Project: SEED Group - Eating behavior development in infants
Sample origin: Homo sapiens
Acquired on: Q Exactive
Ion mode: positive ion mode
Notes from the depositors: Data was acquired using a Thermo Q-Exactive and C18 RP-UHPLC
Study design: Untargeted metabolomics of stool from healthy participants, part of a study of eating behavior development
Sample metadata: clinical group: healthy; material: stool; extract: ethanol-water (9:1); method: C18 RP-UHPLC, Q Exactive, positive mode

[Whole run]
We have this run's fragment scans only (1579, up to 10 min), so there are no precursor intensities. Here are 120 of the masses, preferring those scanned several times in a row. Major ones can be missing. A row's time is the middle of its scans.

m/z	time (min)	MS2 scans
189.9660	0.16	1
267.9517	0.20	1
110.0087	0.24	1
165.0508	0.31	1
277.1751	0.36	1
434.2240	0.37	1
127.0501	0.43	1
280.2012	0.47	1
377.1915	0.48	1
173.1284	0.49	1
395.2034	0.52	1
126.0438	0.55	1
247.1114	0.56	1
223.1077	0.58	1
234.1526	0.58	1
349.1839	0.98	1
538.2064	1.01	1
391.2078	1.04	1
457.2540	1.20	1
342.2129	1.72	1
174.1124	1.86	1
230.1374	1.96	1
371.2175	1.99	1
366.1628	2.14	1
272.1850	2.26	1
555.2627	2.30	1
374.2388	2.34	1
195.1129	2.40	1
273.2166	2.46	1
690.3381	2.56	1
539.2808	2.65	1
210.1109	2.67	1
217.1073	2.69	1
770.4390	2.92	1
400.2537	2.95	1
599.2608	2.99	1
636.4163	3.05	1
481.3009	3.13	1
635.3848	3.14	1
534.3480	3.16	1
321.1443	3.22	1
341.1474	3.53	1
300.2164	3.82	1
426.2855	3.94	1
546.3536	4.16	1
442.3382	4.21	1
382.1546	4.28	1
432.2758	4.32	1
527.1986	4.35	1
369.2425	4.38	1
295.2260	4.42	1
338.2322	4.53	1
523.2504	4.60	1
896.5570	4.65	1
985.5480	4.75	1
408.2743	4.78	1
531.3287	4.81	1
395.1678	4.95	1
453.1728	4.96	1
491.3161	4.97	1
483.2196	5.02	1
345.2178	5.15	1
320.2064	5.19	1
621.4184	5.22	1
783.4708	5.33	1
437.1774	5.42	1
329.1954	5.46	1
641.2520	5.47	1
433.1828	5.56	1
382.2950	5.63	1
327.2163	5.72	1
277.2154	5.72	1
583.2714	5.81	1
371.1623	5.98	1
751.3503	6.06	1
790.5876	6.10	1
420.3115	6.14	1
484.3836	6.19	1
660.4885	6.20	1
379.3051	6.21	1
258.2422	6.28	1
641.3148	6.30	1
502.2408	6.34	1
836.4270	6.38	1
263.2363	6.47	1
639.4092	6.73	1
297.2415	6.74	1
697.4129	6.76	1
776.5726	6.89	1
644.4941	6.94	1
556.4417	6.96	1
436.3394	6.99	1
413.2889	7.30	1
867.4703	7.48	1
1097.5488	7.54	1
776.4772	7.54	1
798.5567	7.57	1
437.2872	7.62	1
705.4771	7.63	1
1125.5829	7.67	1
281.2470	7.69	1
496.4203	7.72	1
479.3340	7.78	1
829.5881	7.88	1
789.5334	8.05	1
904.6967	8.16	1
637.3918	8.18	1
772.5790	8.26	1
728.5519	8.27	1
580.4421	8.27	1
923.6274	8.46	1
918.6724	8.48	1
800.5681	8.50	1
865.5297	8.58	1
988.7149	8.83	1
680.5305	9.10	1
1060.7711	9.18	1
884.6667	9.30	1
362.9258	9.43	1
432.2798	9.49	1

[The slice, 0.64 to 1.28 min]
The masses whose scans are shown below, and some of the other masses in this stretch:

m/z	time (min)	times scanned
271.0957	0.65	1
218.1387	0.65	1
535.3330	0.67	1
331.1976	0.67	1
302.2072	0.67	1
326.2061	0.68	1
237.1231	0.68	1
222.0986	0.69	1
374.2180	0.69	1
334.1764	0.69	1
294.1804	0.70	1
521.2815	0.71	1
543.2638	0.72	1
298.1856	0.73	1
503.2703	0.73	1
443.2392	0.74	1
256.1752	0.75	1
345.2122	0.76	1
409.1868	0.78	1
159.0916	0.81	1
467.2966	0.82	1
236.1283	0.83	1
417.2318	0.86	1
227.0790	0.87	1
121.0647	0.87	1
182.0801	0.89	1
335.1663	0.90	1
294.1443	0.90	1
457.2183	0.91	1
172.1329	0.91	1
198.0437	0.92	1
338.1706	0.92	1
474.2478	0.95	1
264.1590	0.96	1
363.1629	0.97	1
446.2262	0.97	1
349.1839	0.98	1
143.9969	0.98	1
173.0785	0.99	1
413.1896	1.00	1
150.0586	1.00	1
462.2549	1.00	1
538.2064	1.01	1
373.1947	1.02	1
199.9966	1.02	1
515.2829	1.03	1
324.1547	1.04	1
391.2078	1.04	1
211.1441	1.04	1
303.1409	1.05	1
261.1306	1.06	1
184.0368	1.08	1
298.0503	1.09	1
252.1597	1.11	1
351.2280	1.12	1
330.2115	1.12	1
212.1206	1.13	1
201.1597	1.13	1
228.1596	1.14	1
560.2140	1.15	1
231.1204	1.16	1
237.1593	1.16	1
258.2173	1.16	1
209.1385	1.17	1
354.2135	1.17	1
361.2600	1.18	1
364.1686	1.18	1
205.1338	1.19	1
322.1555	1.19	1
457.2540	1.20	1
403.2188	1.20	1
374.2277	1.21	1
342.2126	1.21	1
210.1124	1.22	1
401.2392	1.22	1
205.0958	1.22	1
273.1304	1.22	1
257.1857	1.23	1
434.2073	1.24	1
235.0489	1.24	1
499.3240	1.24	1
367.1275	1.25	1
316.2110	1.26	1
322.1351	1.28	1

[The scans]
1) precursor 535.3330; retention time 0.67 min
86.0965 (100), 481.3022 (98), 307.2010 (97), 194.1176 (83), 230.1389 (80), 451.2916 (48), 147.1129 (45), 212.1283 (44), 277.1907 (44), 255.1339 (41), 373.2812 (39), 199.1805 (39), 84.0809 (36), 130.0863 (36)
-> Tentative composition C24H47N4O9+.
Assigned peaks:
m/z 481.3022 C24H41N4O6+ (3 H2O lost)
m/z 373.2812 C18H37N4O4+
m/z 277.1907 C16H25N2O2+
m/z 255.1339 C12H19N2O4+
m/z 230.1389 C11H20NO4+
m/z 212.1283 C11H18NO3+
m/z 199.1805 C11H23N2O+
m/z 194.1176 C11H16NO2+
m/z 147.1129 C6H15N2O2+
m/z 130.0863 C6H12NO2+
m/z 86.0965 C5H12N+
m/z 84.0809 C5H10N+

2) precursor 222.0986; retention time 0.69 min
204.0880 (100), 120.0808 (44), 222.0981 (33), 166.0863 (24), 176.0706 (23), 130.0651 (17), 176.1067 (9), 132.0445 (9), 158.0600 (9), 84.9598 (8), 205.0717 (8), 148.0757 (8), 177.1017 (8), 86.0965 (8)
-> Likely formula C9H11N5O2 ([M+H]+, ion C9H12N5O2+).
Assigned peaks:
m/z 222.0981 C9H12N5O2+ precursor
m/z 205.0717 C9H9N4O2+ (NH3 lost)
m/z 204.0880 C9H10N5O+ (H2O lost)

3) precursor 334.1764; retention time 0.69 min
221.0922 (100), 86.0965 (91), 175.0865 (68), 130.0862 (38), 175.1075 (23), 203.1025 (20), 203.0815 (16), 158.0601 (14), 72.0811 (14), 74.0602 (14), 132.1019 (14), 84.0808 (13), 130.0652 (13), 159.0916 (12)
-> Tentative composition C17H24N3O4+. This scan alone may not settle the call.
Candidates for C17H23N3O4 [M+H]+, with the chance of each:
9% CC(C)CC(NC(=O)C(N)CC1C(=O)Nc2ccccc21)C(=O)O
5% CC(C)CC(N)C(=O)NC(CC1C(=O)Nc2ccccc21)C(=O)O (in silico)
86% something else
Assigned peaks:
m/z 221.0922 C11H13N2O3+
m/z 203.1025 C8H15N2O4+
m/z 203.0815 C11H11N2O2+
m/z 175.1075 C7H15N2O3+
m/z 175.0865 C10H11N2O+
m/z 159.0916 C10H11N2+
m/z 158.0601 C10H8NO+
m/z 132.1019 C6H14NO2+
m/z 130.0862 C6H12NO2+
m/z 130.0652 C9H8N+
m/z 86.0965 C5H12N+
m/z 84.0808 C5H10N+
m/z 74.0602 C3H8NO+
m/z 72.0811 C4H10N+

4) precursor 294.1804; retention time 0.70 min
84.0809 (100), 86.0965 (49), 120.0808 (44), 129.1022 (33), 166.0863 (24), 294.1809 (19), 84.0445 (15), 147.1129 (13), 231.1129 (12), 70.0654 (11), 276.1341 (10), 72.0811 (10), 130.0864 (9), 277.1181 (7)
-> The ion is C15H24N3O3+. Likely class: Carboxylic acids and derivatives.
Assigned peaks:
m/z 294.1809 C15H24N3O3+ precursor
m/z 231.1129 C13H15N2O2+
m/z 166.0863 C9H12NO2+
m/z 147.1129 C6H15N2O2+
m/z 130.0864 C6H12NO2+
m/z 129.1022 C6H13N2O+
m/z 120.0808 C8H10N+
m/z 86.0965 C5H12N+
m/z 84.0809 C5H10N+
m/z 84.0445 C4H6NO+
m/z 72.0811 C4H10N+
m/z 70.0654 C4H8N+

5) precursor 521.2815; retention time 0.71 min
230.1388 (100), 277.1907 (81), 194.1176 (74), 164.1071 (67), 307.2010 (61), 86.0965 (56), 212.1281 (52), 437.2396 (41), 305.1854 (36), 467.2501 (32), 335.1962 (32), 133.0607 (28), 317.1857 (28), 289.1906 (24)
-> Likely formula C22H40N4O10 ([M+H]+, ion C22H41N4O10+). Likely class: Carboxylic acids and derivatives.
Assigned peaks:
m/z 467.2501 C22H35N4O7+ (3 H2O lost)
m/z 307.2010 C17H27N2O3+
m/z 277.1907 C16H25N2O2+
m/z 230.1388 C11H20NO4+
m/z 212.1281 C11H18NO3+
m/z 194.1176 C11H16NO2+
m/z 164.1071 C10H14NO+
m/z 133.0607 C4H9N2O3+
m/z 86.0965 C5H12N+

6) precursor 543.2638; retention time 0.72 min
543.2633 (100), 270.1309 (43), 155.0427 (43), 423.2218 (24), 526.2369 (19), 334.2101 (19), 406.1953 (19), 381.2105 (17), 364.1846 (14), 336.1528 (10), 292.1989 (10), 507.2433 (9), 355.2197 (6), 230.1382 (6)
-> Comes out with scan 5, and the two masses fit one molecule, C22H40N4O10, as [M+H]+ there and [M+Na]+ here. So this ion is probably C22H40N4NaO10+.
Assigned peaks:
m/z 543.2633 C22H40N4NaO10+ precursor
m/z 526.2369 C22H37N3NaO10+ (NH3 lost)
m/z 381.2105 C16H30N4NaO5+
m/z 364.1846 C16H27N3NaO5+
m/z 336.1528 C14H23N3NaO5+
m/z 334.2101 C16H29N3NaO3+
m/z 292.1989 C14H27N3NaO2+
m/z 230.1382 C11H20NO4+
m/z 155.0427 C4H8N2NaO3+

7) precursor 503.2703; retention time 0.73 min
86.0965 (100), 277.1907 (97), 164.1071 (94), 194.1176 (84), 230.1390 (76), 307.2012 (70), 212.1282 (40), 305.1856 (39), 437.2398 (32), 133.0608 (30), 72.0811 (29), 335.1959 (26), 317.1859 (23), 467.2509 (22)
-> Appears at about the same time as scan 5, and the two masses fit one molecule, C22H40N4O10, as [M+H]+ there and [M+H-H2O]+ here. From this scan alone: Losses from the precursor: 2 H2O to 467.2509. Low-mass fragments fit 164.1071 C10H14NO+, 86.0965 C5H12N+, 72.0811 C4H10N+. Often a marker: 86.0965 (leucine or isoleucine immonium); isomers are possible. Candidate ion formulas, none certain: C22H39N4O9+, score 0.15. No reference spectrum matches.

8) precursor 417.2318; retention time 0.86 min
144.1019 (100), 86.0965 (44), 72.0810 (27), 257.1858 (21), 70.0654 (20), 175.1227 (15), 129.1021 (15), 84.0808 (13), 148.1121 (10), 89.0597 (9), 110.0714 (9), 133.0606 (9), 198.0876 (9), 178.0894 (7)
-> Tentative composition C18H33N4O7+. This scan alone may not settle the call.
Assigned peaks:
m/z 257.1858 C13H25N2O3+
m/z 198.0876 C8H12N3O3+
m/z 175.1227 C11H15N2+
m/z 148.1121 C10H14N+
m/z 144.1019 C7H14NO2+
m/z 133.0606 C4H9N2O3+
m/z 129.1021 C6H13N2O+
m/z 110.0714 C5H8N3+
m/z 89.0597 C4H9O2+
m/z 86.0965 C5H12N+
m/z 84.0808 C5H10N+
m/z 72.0810 C4H10N+
m/z 70.0654 C4H8N+

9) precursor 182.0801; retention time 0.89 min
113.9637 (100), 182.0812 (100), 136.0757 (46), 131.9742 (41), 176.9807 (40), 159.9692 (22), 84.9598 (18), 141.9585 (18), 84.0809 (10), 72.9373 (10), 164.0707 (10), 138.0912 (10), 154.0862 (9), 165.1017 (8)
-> Tentative composition C9H12NO3+. This scan alone may not settle the call. Some main peaks are unassigned, so the spectrum may be mixed.

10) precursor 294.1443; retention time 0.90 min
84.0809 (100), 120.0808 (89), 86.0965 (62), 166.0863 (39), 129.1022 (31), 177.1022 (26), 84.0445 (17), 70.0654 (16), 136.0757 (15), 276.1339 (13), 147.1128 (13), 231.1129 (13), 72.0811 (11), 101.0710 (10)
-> [M+H]+ of C14H19N3O4; a weak lead is Gln-Phe, NC(=O)CCC(N)C(=O)NC(Cc1ccccc1)C(=O)O or something close to it. Likely class: Carboxylic acids and derivatives.
Candidates for C14H19N3O4 [M+H]+, with the chance of each:
42% Gln-Phe, NC(=O)CCC(N)C(=O)NC(Cc1ccccc1)C(=O)O
3% Phe-Gln, NC(=O)CCC(NC(=O)C(N)Cc1ccccc1)C(=O)O
55% something else
Assigned peaks:
m/z 276.1339 C14H18N3O3+ (H2O lost)
m/z 231.1129 C13H15N2O2+ (CH5NO2 lost)
m/z 177.1022 C10H13N2O+
m/z 166.0863 C9H12NO2+
m/z 147.1128 C6H15N2O2+
m/z 136.0757 C8H10NO+
m/z 129.1022 C6H13N2O+
m/z 120.0808 C8H10N+
m/z 101.0710 C4H9N2O+
m/z 86.0965 C5H12N+
m/z 84.0809 C5H10N+
m/z 84.0445 C4H6NO+
m/z 72.0811 C4H10N+
m/z 70.0654 C4H8N+

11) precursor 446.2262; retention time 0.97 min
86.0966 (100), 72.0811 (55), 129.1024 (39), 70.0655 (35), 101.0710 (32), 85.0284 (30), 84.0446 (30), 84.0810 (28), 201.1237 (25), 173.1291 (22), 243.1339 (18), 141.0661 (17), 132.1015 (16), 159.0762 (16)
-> Low-mass fragments fit 159.0762 C6H11N2O3+, 141.0661 C6H9N2O2+, 129.1024 C6H13N2O+, 101.0710 C4H9N2O+, 86.0966 C5H12N+, 85.0284 C4H5O2+, 84.0810 C5H10N+, 84.0446 C4H6NO+, 72.0811 C4H10N+, 70.0655 C4H8N+. Often a marker: 86.0966 (leucine or isoleucine immonium), 84.0810 (lysine or pipecolate immonium), 84.0446 (glutamate or glutamine fragment); isomers are possible. No confident formula. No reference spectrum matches.

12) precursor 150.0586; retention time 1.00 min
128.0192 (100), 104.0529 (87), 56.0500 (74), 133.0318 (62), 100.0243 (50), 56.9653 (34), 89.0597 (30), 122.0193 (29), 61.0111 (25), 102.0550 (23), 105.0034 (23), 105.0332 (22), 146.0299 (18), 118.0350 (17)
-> The ion is C5H12NO2S+.

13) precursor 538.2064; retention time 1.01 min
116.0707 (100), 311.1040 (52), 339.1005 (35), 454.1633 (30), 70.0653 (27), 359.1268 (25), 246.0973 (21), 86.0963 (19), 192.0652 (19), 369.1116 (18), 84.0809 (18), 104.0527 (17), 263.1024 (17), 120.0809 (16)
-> Likely formula C21H35N3O11S ([M+H]+, ion C21H36N3O11S+).
Candidates for C21H35N3O11S [M+H]+, with the chance of each:
21% CSCCC(NC(=O)C(CCC(=O)O)NCC(=O)C(O)C(O)C(O)CO)C(=O)N1CCCC1C(=O)O (in silico)
79% something else
Assigned peaks:
m/z 454.1633 C20H28N3O7S+
m/z 359.1268 C15H23N2O6S+
m/z 263.1024 C13H15N2O4+
m/z 246.0973 C10H16NO6+
m/z 192.0652 C10H10NO3+
m/z 120.0809 C8H10N+
m/z 116.0707 C5H10NO2+
m/z 104.0527 C4H10NS+
m/z 86.0963 C5H12N+
m/z 84.0809 C5H10N+
m/z 70.0653 C4H8N+

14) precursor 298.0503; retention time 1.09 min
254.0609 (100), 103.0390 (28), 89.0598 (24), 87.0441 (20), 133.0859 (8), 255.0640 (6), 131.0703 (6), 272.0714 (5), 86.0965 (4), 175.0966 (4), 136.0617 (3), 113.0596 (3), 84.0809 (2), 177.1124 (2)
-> Losses from the precursor: CO2 to 254.0609. Low-mass fragments fit 103.0390 C4H7O3+, 89.0598 C4H9O2+, 87.0441 C4H7O2+. Often a marker: 89.0598 (polyethylene glycol unit); isomers are possible. No confident formula. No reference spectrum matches.

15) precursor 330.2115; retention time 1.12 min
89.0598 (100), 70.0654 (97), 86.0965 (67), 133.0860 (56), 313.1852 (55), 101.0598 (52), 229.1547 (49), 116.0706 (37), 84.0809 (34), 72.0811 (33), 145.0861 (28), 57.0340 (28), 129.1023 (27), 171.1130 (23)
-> Tentative composition C13H32NO8+.
Assigned peaks:
m/z 313.1852 C13H29O8+ (NH3 lost)
m/z 145.0861 C7H13O3+
m/z 101.0598 C5H9O2+
m/z 89.0598 C4H9O2+
m/z 57.0340 C3H5O+

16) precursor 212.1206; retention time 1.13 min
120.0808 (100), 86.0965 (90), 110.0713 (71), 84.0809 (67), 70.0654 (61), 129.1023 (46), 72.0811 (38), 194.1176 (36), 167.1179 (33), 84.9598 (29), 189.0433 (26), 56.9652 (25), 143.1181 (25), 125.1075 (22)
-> Low-mass fragments fit 125.1075 C7H13N2+, 120.0808 C8H10N+, 110.0713 C5H8N3+, 86.0965 C5H12N+, 84.0809 C5H10N+, 72.0811 C4H10N+, 70.0654 C4H8N+. Often a marker: 120.0808 (phenylalanine immonium), 110.0713 (histidine immonium), 86.0965 (leucine or isoleucine immonium); isomers are possible. No confident formula. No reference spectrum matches.

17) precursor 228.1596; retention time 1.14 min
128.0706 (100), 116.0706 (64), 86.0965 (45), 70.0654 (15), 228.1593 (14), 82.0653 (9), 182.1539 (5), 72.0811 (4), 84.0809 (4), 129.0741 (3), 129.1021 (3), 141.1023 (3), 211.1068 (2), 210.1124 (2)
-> Likely formula C12H21NO3 ([M+H]+, ion C12H22NO3+). Likely class: Carboxylic acids and derivatives.
Assigned peaks:
m/z 228.1593 C12H22NO3+ precursor
m/z 182.1539 C11H20NO+ (CH2O2 lost)
m/z 128.0706 C6H10NO2+
m/z 116.0706 C5H10NO2+
m/z 86.0965 C5H12N+
m/z 82.0653 C5H8N+
m/z 70.0654 C4H8N+

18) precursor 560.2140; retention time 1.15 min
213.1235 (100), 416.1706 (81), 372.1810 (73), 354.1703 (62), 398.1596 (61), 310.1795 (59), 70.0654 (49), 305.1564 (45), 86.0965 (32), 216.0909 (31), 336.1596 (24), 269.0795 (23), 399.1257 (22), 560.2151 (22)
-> Losses from the precursor: C6H10O5 to 398.1596. Low-mass fragments fit 86.0965 C5H12N+, 70.0654 C4H8N+. Often a marker: 86.0965 (leucine or isoleucine immonium), 70.0654 (proline immonium); isomers are possible. No confident formula. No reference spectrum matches.

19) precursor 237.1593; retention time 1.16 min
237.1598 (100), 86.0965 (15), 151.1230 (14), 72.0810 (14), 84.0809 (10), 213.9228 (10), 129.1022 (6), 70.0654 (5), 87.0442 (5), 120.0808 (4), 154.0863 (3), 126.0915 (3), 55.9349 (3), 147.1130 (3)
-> Tentative composition C13H21N2O2+. This scan alone may not settle the call.
Assigned peaks:
m/z 237.1598 C13H21N2O2+ precursor
m/z 154.0863 C8H12NO2+ (C5H9N lost)
m/z 151.1230 C9H15N2+ (C4H6O2 lost)
m/z 147.1130 C6H15N2O2+ (C7H6 lost)
m/z 129.1022 C6H13N2O+
m/z 126.0915 C7H12NO+
m/z 120.0808 C8H10N+
m/z 87.0442 C4H7O2+
m/z 86.0965 C5H12N+
m/z 84.0809 C5H10N+
m/z 72.0810 C4H10N+
m/z 70.0654 C4H8N+

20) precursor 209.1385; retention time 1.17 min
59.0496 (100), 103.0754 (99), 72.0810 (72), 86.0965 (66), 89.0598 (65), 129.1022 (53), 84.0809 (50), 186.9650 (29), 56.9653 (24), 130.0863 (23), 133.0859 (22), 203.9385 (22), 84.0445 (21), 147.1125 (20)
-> Low-mass fragments fit 147.1125 C6H15N2O2+, 130.0863 C6H12NO2+, 129.1022 C6H13N2O+, 103.0754 C5H11O2+, 89.0598 C4H9O2+, 86.0965 C5H12N+, 84.0809 C5H10N+, 84.0445 C4H6NO+, 72.0810 C4H10N+, 59.0496 C3H7O+. Often a marker: 89.0598 (polyethylene glycol unit), 86.0965 (leucine or isoleucine immonium), 84.0809 (lysine or pipecolate immonium); isomers are possible. No confident formula. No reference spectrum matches.

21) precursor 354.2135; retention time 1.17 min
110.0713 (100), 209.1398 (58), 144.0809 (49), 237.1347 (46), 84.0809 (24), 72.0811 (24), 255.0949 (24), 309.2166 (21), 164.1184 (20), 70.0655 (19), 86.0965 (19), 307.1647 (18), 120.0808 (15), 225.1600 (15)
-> Likely formula C16H27N5O4 ([M+H]+, ion C16H28N5O4+).
Assigned peaks:
m/z 309.2166 C15H27N5O2+•
m/z 255.0949 C9H13N5O4+•
m/z 237.1347 C11H17N4O2+
m/z 225.1600 C12H21N2O2+
m/z 209.1398 C10H17N4O+
m/z 164.1184 C9H14N3+
m/z 144.0809 C10H10N+
m/z 120.0808 C8H10N+
m/z 110.0713 C5H8N3+
m/z 86.0965 C5H12N+
m/z 84.0809 C5H10N+
m/z 72.0811 C4H10N+
m/z 70.0655 C4H8N+

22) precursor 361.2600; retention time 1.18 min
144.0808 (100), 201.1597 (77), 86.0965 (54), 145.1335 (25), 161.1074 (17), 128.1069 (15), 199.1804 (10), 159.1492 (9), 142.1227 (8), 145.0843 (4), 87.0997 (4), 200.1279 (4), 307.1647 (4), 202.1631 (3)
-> Low-mass fragments fit 161.1074 C10H13N2+, 159.1492 C8H19N2O+, 145.1335 C7H17N2O+, 144.0808 C10H10N+, 142.1227 C8H16NO+, 128.1069 C7H14NO+, 86.0965 C5H12N+. Often a marker: 86.0965 (leucine or isoleucine immonium); isomers are possible. Candidate ion formulas, none certain: C20H33N4O2+, score 0.17. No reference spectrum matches.

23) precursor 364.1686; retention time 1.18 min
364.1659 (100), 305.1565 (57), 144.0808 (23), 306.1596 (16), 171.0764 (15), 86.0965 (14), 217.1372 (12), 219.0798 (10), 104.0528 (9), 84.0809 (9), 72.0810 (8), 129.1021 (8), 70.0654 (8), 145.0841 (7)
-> Candidate ion formulas, none certain: C18H26N3O3S+, score 0.53. Top candidate: [M+H]+ of C18H25N3O3S. If C18H26N3O3S+: peaks explained: 217.1372 C10H21N2OS+, 171.0764 C7H11N2O3+, 144.0808 C10H10N+, 129.1021 C6H13N2O+, 104.0528 C4H10NS+, 86.0965 C5H12N+, 84.0809 C5H10N+, 72.0810 C4H10N+, 70.0654 C4H8N+. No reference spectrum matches.

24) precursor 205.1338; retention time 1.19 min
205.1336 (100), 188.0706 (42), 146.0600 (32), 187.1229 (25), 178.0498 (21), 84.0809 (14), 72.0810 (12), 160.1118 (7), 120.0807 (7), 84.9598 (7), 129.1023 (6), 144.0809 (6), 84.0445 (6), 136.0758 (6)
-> The ion is C12H17N2O+. Likely class: Indoles and derivatives.
Assigned peaks:
m/z 205.1336 C12H17N2O+ precursor
m/z 187.1229 C12H15N2+ (H2O lost)
m/z 160.1118 C11H14N+ (CH3NO lost)
m/z 146.0600 C9H8NO+ (C3H9N lost)
m/z 144.0809 C10H10N+ (C2H7NO lost)
m/z 136.0758 C8H10NO+ (C4H7N lost)
m/z 129.1023 C6H13N2O+ (C6H4 lost)
m/z 120.0807 C8H10N+ (C4H7NO lost)
m/z 84.0809 C5H10N+
m/z 84.0445 C4H6NO+
m/z 72.0810 C4H10N+

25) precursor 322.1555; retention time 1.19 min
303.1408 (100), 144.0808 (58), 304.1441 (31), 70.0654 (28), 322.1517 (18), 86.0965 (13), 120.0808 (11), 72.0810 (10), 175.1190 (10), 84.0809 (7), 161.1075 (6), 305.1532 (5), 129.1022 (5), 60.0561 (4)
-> Low-mass fragments fit 161.1075 C10H13N2+, 144.0808 C10H10N+, 120.0808 C8H10N+, 86.0965 C5H12N+, 84.0809 C5H10N+, 72.0810 C4H10N+, 70.0654 C4H8N+. Often a marker: 70.0654 (proline immonium); isomers are possible. No confident formula. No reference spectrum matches.

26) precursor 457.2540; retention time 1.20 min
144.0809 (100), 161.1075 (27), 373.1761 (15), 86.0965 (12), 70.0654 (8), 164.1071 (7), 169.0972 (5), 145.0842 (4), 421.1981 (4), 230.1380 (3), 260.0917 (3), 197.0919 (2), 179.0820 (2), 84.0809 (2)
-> Low-mass fragments fit 164.1071 C10H14NO+, 161.1075 C10H13N2+, 144.0809 C10H10N+, 86.0965 C5H12N+, 70.0654 C4H8N+. Candidate ion formulas, none certain: C22H37N2O8+, score 0.43. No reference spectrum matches.

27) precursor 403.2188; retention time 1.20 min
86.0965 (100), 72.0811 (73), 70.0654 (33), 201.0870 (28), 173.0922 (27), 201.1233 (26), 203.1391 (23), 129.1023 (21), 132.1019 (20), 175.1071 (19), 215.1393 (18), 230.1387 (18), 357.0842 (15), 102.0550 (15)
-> Likely formula C17H30N4O7 ([M+H]+, ion C17H31N4O7+).
Assigned peaks:
m/z 230.1387 C11H20NO4+
m/z 215.1393 C10H19N2O3+
m/z 203.1391 C9H19N2O3+
m/z 201.1233 C9H17N2O3+
m/z 201.0870 C8H13N2O4+
m/z 175.1071 C7H15N2O3+
m/z 173.0922 C7H13N2O3+
m/z 132.1019 C6H14NO2+
m/z 129.1023 C6H13N2O+
m/z 102.0550 C4H8NO2+
m/z 86.0965 C5H12N+
m/z 72.0811 C4H10N+
m/z 70.0654 C4H8N+

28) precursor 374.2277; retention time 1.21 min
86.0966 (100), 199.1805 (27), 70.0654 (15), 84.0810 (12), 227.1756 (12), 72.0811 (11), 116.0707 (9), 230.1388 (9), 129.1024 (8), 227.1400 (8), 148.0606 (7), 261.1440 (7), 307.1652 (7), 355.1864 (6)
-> [M+H]+ of C17H31N3O6; a weak lead is Ile-Ile-Glu, CCC(C)C(N)C(=O)NC(C(=O)NC(CCC(=O)O)C(=O)O)C(C)CC or something close to it.
Candidates for C17H31N3O6 [M+H]+, with the chance of each:
16% Ile-Ile-Glu, CCC(C)C(N)C(=O)NC(C(=O)NC(CCC(=O)O)C(=O)O)C(C)CC
10% Leu-Leu-Glu, CC(C)CC(N)C(=O)NC(CC(C)C)C(=O)NC(CCC(=O)O)C(=O)O
7% Ile-Leu-Glu, CCC(C)C(N)C(=O)NC(CC(C)C)C(=O)NC(CCC(=O)O)C(=O)O
5% Leu-Ile-Glu, CCC(C)C(NC(=O)C(N)CC(C)C)C(=O)NC(CCC(=O)O)C(=O)O
62% something else
Assigned peaks:
m/z 307.1652 C16H23N2O4+
m/z 261.1440 C11H21N2O5+
m/z 230.1388 C11H20NO4+
m/z 227.1756 C12H23N2O2+
m/z 227.1400 C11H19N2O3+
m/z 199.1805 C11H23N2O+
m/z 148.0606 C5H10NO4+
m/z 129.1024 C6H13N2O+
m/z 116.0707 C5H10NO2+
m/z 86.0966 C5H12N+
m/z 84.0810 C5H10N+
m/z 72.0811 C4H10N+
m/z 70.0654 C4H8N+

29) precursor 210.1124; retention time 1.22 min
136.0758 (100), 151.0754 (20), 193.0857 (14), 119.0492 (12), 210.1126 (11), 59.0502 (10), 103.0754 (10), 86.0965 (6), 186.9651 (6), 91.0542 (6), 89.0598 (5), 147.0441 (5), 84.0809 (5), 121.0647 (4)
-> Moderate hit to Tyrosine ethyl ester, CCOC(=O)C(N)Cc1ccc(O)cc1; C11H15NO3 as [M+H]+. The formula is firmer than the structure. Compound class: Carboxylic acids and derivatives.
Assigned peaks:
m/z 210.1126 C11H16NO3+ precursor
m/z 193.0857 C11H13O3+ (NH3 lost)
m/z 151.0754 C9H11O2+ (C2H5NO lost)
m/z 147.0441 C9H7O2+
m/z 136.0758 C8H10NO+ (C3H6O2 lost)
m/z 121.0647 C8H9O+ (C3H7NO2 lost)
m/z 119.0492 C8H7O+ (C3H9NO2 lost)
m/z 91.0542 C7H7+

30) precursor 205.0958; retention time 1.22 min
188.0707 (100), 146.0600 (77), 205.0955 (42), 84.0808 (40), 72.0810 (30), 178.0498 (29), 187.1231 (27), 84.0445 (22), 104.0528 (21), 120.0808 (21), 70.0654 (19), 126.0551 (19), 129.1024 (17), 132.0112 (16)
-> Likely Tryptophan, NC(Cc1c[nH]c2ccccc12)C(=O)O (C11H12N2O2, [M+H]+). This scan alone may not settle the call.
Candidates for C11H12N2O2 [M+H]+, with the chance of each:
73% Tryptophan, NC(Cc1c[nH]c2ccccc12)C(=O)O
11% 2-(1H-indol-3-ylmethylamino)acetic acid, O=C(O)CNCc1c[nH]c2ccccc12
16% something else
Assigned peaks:
m/z 205.0955 C11H13N2O2+ precursor
m/z 188.0707 C11H10NO2+ (NH3 lost)
m/z 146.0600 C9H8NO+ (C2H5NO lost)
m/z 126.0551 C6H8NO2+ (C5H5N lost)
m/z 120.0808 C8H10N+ (C3H3NO2 lost)
m/z 84.0808 C5H10N+
m/z 84.0445 C4H6NO+
m/z 70.0654 C4H8N+

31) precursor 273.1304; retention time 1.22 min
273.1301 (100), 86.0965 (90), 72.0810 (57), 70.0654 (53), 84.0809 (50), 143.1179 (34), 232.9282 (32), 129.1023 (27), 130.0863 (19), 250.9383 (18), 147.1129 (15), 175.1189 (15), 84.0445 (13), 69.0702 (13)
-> Low-mass fragments fit 147.1129 C6H15N2O2+, 143.1179 C7H15N2O+, 130.0863 C6H12NO2+, 129.1023 C6H13N2O+, 86.0965 C5H12N+, 84.0809 C5H10N+, 84.0445 C4H6NO+, 72.0810 C4H10N+, 70.0654 C4H8N+, 69.0702 C5H9+. Often a marker: 86.0965 (leucine or isoleucine immonium), 84.0809 (lysine or pipecolate immonium), 70.0654 (proline immonium); isomers are possible. Candidate ion formulas, none certain: C9H17N6O4+, score 0.15. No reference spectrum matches.

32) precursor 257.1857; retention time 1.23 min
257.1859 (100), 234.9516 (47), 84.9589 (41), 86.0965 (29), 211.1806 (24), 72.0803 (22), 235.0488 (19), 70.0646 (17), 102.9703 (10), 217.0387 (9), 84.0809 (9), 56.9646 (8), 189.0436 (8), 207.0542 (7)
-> The ion is C13H25N2O3+. This scan alone may not settle the call.

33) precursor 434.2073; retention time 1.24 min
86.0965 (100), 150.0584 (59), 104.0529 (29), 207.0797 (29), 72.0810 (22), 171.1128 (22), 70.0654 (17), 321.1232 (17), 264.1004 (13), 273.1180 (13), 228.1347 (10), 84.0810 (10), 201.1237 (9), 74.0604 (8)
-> Tentative composition C17H32N5O6S+.
Assigned peaks:
m/z 321.1232 C11H21N4O5S+
m/z 264.1004 C9H18N3O4S+
m/z 228.1347 C10H18N3O3+
m/z 201.1237 C9H17N2O3+
m/z 171.1128 C8H15N2O2+
m/z 150.0584 C5H12NO2S+
m/z 104.0529 C4H10NS+
m/z 86.0965 C5H12N+
m/z 84.0810 C5H10N+
m/z 74.0604 C3H8NO+
m/z 72.0810 C4H10N+
m/z 70.0654 C4H8N+

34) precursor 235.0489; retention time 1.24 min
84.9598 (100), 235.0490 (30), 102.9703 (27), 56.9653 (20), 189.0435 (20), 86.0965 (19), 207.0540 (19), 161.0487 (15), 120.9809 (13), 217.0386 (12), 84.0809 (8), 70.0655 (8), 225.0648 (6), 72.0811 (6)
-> Probably not a sample metabolite as such: calcium adduct ion, CaC7H15O6+.

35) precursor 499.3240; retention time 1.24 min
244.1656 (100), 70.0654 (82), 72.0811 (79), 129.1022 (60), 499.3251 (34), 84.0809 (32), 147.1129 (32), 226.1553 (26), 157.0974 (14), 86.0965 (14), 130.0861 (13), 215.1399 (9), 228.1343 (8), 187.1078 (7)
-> Tentative composition C23H43N6O6+.
Assigned peaks:
m/z 499.3251 C23H43N6O6+ precursor
m/z 244.1656 C11H22N3O3+
m/z 228.1343 C10H18N3O3+
m/z 226.1553 C11H20N3O2+
m/z 215.1399 C10H19N2O3+
m/z 187.1078 C8H15N2O3+
m/z 157.0974 C7H13N2O2+
m/z 147.1129 C6H15N2O2+
m/z 130.0861 C6H12NO2+
m/z 129.1022 C6H13N2O+
m/z 86.0965 C5H12N+
m/z 84.0809 C5H10N+
m/z 72.0811 C4H10N+
m/z 70.0654 C4H8N+

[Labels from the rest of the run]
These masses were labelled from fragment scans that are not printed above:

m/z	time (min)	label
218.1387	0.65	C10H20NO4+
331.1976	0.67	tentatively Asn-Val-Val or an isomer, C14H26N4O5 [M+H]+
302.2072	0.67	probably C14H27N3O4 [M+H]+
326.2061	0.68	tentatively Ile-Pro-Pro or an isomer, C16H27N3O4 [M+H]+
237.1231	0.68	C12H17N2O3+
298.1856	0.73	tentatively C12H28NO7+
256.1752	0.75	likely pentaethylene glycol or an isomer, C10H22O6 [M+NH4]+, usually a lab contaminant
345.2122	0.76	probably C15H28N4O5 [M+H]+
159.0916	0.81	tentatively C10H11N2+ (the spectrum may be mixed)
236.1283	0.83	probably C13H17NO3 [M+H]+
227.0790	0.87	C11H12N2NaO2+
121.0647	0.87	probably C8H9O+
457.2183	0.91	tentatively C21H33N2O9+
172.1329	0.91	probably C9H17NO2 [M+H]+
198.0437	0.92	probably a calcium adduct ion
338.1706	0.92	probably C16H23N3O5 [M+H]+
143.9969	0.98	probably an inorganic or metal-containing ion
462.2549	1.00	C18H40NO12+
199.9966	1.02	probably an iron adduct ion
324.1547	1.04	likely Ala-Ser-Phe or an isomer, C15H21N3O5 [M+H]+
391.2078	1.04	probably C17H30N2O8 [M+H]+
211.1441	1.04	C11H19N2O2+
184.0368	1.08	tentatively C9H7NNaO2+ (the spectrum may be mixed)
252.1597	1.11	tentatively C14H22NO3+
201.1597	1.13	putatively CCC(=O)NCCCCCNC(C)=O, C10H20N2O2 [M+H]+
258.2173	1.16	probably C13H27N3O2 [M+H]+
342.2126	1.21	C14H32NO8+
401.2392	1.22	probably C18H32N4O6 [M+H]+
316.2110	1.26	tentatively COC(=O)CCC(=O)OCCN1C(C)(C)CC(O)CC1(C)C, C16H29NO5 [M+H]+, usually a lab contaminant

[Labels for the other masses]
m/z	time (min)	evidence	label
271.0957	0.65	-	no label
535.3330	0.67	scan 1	tentatively C24H47N4O9+
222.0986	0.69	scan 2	probably C9H11N5O2 [M+H]+
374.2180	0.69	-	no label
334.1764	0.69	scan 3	tentatively C17H24N3O4+
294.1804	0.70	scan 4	C15H24N3O3+
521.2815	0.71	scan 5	probably C22H40N4O10 [M+H]+
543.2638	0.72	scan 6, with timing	probably [M+Na]+ of the molecule that gives 521.2815 (C22H40N4O10)
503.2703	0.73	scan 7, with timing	probably [M+H-H2O]+ of the molecule that gives 521.2815 (C22H40N4O10)
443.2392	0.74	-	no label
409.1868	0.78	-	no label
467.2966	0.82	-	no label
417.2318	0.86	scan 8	tentatively C18H33N4O7+
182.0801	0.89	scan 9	tentatively C9H12NO3+ (the spectrum may be mixed)
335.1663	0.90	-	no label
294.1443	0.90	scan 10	tentatively Gln-Phe or an isomer, C14H19N3O4 [M+H]+
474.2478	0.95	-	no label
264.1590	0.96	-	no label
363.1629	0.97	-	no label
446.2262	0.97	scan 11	no label
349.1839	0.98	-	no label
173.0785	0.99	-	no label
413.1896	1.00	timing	probably [M+Na]+ of the molecule that gives 391.2078 (C17H30N2O8)
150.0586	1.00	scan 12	probably C5H12NO2S+
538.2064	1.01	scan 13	probably C21H35N3O11S [M+H]+
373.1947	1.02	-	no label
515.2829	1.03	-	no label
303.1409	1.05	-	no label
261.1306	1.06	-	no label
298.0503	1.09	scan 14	no label
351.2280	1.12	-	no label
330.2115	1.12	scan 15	tentatively C13H32NO8+
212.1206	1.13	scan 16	no label
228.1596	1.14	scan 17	probably C12H21NO3 [M+H]+
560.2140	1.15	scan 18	no label
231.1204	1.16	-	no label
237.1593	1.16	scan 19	tentatively C13H21N2O2+
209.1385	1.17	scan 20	no label
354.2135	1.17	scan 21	probably C16H27N5O4 [M+H]+
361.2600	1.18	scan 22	no label
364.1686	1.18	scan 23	no label
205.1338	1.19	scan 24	C12H17N2O+
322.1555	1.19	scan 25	no label
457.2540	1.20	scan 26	no label
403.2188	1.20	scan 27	probably C17H30N4O7 [M+H]+
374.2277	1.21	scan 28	tentatively Ile-Ile-Glu or an isomer, C17H31N3O6 [M+H]+
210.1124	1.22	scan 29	tentatively Tyrosine ethyl ester or an isomer, C11H15NO3 [M+H]+
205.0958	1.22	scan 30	likely Tryptophan, C11H12N2O2 [M+H]+
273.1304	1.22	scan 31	no label
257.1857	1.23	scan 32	probably C13H25N2O3+
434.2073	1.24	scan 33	tentatively C17H32N5O6S+
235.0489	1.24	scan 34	probably a calcium adduct ion
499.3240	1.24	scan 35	tentatively C23H43N6O6+
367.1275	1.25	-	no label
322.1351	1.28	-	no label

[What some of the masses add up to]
- At 0.71 min, 3 masses probably come from one molecule, C22H40N4O10: 521.2815 [M+H]+, 543.2638 [M+Na]+ and 503.2703 [M+H-H2O]+.
- At 1.04 min, 2 masses probably come from one molecule, C17H30N2O8: 391.2078 [M+H]+ and 413.1896 [M+Na]+.